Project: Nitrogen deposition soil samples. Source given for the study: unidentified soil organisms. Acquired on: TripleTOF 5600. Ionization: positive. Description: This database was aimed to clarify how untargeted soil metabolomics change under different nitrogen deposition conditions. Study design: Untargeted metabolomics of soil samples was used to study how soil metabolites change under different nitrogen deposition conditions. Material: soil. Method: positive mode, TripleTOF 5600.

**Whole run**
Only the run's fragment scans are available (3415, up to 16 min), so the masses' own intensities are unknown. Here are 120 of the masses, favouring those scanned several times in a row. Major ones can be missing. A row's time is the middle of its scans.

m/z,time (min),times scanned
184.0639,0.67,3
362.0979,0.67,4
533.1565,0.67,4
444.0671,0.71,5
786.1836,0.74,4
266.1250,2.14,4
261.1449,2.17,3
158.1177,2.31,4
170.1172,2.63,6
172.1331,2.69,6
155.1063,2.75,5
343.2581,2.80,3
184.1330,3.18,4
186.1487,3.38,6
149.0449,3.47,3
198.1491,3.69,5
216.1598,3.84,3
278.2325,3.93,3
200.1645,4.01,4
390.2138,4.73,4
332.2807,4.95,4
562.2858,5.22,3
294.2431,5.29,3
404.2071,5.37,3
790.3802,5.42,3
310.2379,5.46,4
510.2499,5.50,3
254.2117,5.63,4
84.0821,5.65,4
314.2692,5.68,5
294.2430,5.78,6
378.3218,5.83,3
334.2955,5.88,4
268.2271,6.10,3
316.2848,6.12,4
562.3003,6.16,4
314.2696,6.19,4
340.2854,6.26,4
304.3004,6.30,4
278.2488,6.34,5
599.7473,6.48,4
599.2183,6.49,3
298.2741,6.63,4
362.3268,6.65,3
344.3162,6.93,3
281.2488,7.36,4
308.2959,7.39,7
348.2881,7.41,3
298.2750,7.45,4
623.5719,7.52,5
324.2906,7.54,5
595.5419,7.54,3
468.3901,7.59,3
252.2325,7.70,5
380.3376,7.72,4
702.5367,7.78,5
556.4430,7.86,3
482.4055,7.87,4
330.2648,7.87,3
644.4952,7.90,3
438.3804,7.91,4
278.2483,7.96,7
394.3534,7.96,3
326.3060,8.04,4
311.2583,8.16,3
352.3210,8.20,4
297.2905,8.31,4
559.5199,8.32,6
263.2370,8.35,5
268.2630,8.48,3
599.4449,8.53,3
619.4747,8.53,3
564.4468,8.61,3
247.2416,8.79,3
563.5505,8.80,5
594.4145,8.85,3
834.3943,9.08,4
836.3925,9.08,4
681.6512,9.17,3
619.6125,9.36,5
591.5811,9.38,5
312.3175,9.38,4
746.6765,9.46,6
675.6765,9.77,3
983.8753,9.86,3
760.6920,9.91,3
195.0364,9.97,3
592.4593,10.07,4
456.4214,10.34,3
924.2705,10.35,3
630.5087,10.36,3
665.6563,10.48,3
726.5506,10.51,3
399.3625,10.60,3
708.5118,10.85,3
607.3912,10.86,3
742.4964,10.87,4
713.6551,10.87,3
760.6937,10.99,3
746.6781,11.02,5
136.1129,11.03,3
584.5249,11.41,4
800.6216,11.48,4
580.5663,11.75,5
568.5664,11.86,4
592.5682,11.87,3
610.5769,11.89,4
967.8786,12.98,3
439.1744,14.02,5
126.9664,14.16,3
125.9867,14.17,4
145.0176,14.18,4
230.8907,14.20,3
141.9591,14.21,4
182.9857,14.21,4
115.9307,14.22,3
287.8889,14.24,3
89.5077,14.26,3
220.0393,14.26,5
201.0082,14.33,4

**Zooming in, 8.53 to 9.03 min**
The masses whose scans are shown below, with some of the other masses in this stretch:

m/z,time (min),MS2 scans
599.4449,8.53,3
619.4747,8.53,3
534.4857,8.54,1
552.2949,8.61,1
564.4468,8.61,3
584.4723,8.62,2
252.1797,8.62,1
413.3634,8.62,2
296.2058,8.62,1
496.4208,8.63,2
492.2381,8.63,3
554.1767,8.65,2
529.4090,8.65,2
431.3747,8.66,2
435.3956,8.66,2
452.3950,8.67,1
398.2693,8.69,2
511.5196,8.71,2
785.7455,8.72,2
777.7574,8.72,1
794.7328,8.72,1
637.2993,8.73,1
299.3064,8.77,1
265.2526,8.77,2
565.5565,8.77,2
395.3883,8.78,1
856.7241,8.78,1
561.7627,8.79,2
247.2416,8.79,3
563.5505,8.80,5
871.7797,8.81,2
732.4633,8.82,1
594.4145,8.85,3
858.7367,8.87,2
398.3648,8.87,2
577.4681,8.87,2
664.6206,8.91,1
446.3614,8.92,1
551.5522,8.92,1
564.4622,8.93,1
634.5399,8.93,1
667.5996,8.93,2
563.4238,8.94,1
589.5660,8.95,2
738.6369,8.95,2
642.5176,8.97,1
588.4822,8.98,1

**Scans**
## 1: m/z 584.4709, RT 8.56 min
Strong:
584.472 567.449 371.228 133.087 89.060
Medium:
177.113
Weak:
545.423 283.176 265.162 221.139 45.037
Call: Losses from the precursor: NH3 to 567.449. Peaks explained: 567.449 C30H63O9+, 371.228 C16H35O9+, 133.087 C6H13O3+. [M+NH4]+ of C30H62O9; a weak lead is CCCCCCCCCCCCCCOCCOCCOCCOCCOCCOCCOCCOCCO or something close to it. (p = 0.50).
Ranked candidates for C30H62O9 [M+NH4]+:
  CCCCCCCCCCCCCCOCCOCCOCCOCCOCCOCCOCCOCCO (43%)
  CCCCCCCCCCCCC(C)OCCOCCOCCOCCOCCOCCOCCOCCO (in silico) (5%)
  something else (52%)

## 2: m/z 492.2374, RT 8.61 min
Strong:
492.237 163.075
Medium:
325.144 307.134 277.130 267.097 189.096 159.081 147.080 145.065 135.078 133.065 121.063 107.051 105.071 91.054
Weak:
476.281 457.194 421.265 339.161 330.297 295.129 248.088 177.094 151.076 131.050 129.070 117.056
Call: Fragment formulas: 163.075 C10H11O2+, 133.065 C9H9O+, 107.051 C7H7O+. Likely formula C29H30O6 ([M+NH4]+, ion C29H34NO6+). (p = 0.94).
Ranked candidates for C29H30O6 [M+NH4]+:
  c1ccc(OCC2CO2)c(Cc2cccc(Cc3ccccc3OCC3CO3)c2OCC2CO2)c1 (9%)
  CC(c1ccc(OCC2CO2)cc1)(c1ccc(OCC2CO2)cc1)c1ccc(OCC2CO2)cc1 (6%)
  c1cc(OCC2CO2)ccc1Cc1ccc(Cc2ccc(OCC3CO3)cc2)c(OCC2CO2)c1 (4%)
  something else (81%)

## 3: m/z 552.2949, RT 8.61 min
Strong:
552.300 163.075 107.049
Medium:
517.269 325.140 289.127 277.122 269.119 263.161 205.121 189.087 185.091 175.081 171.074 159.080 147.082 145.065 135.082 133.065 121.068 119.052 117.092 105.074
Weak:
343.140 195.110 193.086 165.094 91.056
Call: Fragments: 163.075 C10H11O2+, 145.065 C10H9O+, 133.065 C9H9O+, 107.049 C7H7O+. Tentative composition C32H42NO7+. (p = 0.80)

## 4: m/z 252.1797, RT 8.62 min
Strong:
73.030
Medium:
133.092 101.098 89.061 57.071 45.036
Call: Fragment formulas: 89.061 C4H9O2+, 73.030 C3H5O2+, 57.071 C4H9+. [M+NH4]+ of C11H22O5; best candidate, uncertain: 2-[2-(2-butoxyethoxy)ethoxy]ethyl formate, CCCCOCCOCCOCCOC=O. (p = 0.51). Likely class: Carboxylic acids and derivatives.
Ranked candidates for C11H22O5 [M+NH4]+:
  2-[2-(2-butoxyethoxy)ethoxy]ethyl formate, CCCCOCCOCCOCCOC=O (51%)
  something else (49%)

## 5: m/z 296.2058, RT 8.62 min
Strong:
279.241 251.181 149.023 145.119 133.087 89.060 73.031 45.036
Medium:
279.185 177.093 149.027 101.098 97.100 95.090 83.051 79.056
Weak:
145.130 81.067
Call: Fragments with one fitting formula: 101.098 C6H13O+, 89.060 C4H9O2+. Commonly read as 89.060 (polyethylene glycol unit), though other structures fit.

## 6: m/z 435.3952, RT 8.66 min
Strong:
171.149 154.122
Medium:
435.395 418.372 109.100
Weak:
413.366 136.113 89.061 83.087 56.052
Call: Composition C27H51N2O2+; not identified further. (p = 1.00)

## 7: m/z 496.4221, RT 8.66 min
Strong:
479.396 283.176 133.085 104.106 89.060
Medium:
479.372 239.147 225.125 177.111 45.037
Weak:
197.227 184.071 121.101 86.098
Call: Peaks explained: 479.396 C26H55O7+, 283.176 C12H27O7+, 239.147 C10H23O6+, 197.227 C14H29+, 121.101 C9H13+. Composition C26H58NO7+; not identified further. (p = 0.99)

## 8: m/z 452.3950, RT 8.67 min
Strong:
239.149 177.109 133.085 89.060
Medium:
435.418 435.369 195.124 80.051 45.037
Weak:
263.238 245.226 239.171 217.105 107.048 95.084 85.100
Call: Peaks explained: 435.369 C24H51O6+, 245.226 C18H29+, 239.149 C10H23O6+, 195.124 C8H19O5+, 107.048 C7H7O+, 95.084 C7H11+. Composition C24H54NO6+; not identified further. (p = 0.99) Likely class: Organooxygen compounds.

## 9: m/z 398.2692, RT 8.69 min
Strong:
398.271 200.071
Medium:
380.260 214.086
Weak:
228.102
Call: Peaks explained: 380.260 C25H34NO2+, 228.102 C14H14NO2+, 214.086 C13H12NO2+, 200.071 C12H10NO2+. Likely formula C25H35NO3 ([M+H]+, ion C25H36NO3+). (p = 0.95)

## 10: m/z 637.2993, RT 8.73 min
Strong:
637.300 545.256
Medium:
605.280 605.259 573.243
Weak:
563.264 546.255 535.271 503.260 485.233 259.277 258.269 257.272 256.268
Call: Peaks explained: 605.280 C36H37N4O5+, 573.243 C36H33N2O5+, 545.256 C34H33N4O3+. Likely formula C37H40N4O6 ([M+H]+, ion C37H41N4O6+). (p = 0.91). Likely class: Tetrapyrroles and derivatives.
Ranked candidates for C37H40N4O6 [M+H]+:
  C=Cc1c(C)c2cc3nc(c(CC(=O)OC)c4nc(cc5[nH]c(cc1[nH]2)c(C)c5CC)C(C)=C4C(=O)OC)C(=CCC(=O)OC)C3C (25%)
  C=Cc1c(C)c2cc3nc(c(CCC(=O)OC)c4nc(cc5[nH]c(cc1[nH]2)c(C)c5CC)C(C)=C4C(=O)OC)C(CCC(=O)O)=C3C (3%)
  something else (72%)

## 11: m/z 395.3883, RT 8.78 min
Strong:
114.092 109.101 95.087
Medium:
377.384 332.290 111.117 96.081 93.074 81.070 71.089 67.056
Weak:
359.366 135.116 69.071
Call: Fragments with one fitting formula: 111.117 C8H15+, 95.087 C7H11+, 81.070 C6H9+, 69.071 C5H9+, 67.056 C5H7+.

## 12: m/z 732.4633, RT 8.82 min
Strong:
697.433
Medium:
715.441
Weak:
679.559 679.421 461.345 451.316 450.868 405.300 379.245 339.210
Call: Losses from the precursor: NH3 to 715.441. Formula candidates: C48H62NO5+, score 0.38; C41H66NO10+, score 0.16.

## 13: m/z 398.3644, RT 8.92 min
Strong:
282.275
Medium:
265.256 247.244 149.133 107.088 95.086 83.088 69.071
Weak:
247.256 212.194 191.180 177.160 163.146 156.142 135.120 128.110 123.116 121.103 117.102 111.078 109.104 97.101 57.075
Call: Fragments with one fitting formula: 149.133 C11H17+, 121.103 C9H13+, 117.102 C5H13N2O+, 95.086 C7H11+, 69.071 C5H9+.

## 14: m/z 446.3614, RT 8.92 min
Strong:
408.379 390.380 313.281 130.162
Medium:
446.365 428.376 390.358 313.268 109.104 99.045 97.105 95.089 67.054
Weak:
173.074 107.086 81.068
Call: Fragments with one fitting formula: 107.086 C8H11+, 67.054 C5H7+.

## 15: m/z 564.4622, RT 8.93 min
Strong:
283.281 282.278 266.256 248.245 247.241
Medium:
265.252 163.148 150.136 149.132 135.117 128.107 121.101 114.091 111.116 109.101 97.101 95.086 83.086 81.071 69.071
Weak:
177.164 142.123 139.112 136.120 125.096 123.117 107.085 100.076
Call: Fragments with one fitting formula: 111.116 C8H15+, 97.101 C7H13+, 95.086 C7H11+, 83.086 C6H11+, 81.071 C6H9+.

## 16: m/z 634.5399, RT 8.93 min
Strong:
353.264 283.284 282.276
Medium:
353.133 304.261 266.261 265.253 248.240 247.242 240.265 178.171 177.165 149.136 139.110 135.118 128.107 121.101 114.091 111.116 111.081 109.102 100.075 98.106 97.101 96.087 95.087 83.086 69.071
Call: Tentative composition C39H72NO5+. Much of the strong signal is not assigned to this ion.

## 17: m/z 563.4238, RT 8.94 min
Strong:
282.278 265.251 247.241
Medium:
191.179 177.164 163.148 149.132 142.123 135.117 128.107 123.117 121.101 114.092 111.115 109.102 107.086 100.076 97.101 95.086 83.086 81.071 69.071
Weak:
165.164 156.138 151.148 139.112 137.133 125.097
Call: Tentative composition C32H60NaO6+. Another ion of the same compound would help confirm this. (p = 0.59)

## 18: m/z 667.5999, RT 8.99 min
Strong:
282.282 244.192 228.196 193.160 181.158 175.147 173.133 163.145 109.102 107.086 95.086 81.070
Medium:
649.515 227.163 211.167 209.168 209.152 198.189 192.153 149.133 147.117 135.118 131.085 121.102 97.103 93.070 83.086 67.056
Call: Fragments with one fitting formula: 109.102 C8H13+, 107.086 C8H11+, 97.103 C7H13+, 95.086 C7H11+, 81.070 C6H9+. Formula candidates: C40H79N2O5+, score 0.47.

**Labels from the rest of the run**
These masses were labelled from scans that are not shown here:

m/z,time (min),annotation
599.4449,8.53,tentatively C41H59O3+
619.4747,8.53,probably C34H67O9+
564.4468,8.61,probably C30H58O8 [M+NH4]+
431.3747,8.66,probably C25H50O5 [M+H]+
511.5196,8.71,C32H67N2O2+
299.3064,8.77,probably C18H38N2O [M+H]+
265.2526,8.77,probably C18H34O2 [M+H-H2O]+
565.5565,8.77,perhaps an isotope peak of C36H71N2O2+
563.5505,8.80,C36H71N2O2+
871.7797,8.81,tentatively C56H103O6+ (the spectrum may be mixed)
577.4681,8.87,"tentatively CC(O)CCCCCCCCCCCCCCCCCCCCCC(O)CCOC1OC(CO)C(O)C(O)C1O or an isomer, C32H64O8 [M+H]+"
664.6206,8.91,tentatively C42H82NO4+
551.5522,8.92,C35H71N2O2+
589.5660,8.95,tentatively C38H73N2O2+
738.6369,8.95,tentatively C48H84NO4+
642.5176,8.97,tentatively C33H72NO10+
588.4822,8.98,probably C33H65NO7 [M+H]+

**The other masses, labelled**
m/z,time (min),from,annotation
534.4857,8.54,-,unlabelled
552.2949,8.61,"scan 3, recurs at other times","tentatively C32H42NO7+ (perhaps background, or a peak's tail)"
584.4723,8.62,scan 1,"tentatively CCCCCCCCCCCCCCOCCOCCOCCOCCOCCOCCOCCOCCO or an isomer, C30H62O9 [M+NH4]+, usually a lab contaminant"
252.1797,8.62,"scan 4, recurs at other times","tentatively 2-[2-(2-butoxyethoxy)ethoxy]ethyl formate, C11H22O5 [M+NH4]+, usually a lab contaminant (perhaps background, or a peak's tail)"
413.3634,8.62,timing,probably [M+H-H2O]+ of the molecule that gives 431.3747 (C25H50O5)
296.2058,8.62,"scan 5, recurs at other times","unlabelled (perhaps background, or a peak's tail)"
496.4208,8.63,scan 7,C26H58NO7+
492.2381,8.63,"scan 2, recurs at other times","probably C29H30O6 [M+NH4]+ (perhaps background, or a peak's tail)"
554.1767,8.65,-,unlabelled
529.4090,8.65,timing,probably [M+H-H2O]+ of the molecule that gives 564.4468 (C30H58O8)
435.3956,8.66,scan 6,C27H51N2O2+
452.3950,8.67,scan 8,C24H54NO6+
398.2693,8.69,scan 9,probably C25H35NO3 [M+H]+
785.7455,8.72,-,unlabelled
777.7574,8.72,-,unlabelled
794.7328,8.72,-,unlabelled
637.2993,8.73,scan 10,probably C37H40N4O6 [M+H]+
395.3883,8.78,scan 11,unlabelled
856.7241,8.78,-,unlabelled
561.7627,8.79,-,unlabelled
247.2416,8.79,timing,probably [M+H-2H2O]+ of the molecule that gives 265.2526 (C18H34O2)
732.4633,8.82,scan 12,unlabelled
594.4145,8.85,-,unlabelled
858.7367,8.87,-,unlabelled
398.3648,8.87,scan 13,unlabelled
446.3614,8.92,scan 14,unlabelled
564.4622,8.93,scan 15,unlabelled
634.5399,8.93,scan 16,tentatively C39H72NO5+ (the spectrum may be mixed)
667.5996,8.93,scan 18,unlabelled
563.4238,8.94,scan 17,tentatively C32H60NaO6+

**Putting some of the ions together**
- At 8.61 min, 2 masses probably come from one molecule, C30H58O8: 564.4468 [M+NH4]+ and 529.4090 [M+H-H2O]+.
- At 8.66 min, 2 masses probably come from one molecule, C25H50O5: 431.3747 [M+H]+ and 413.3634 [M+H-H2O]+.
- At 8.77 min, 2 masses probably come from one molecule, C18H34O2: 265.2526 [M+H-H2O]+ and 247.2416 [M+H-2H2O]+.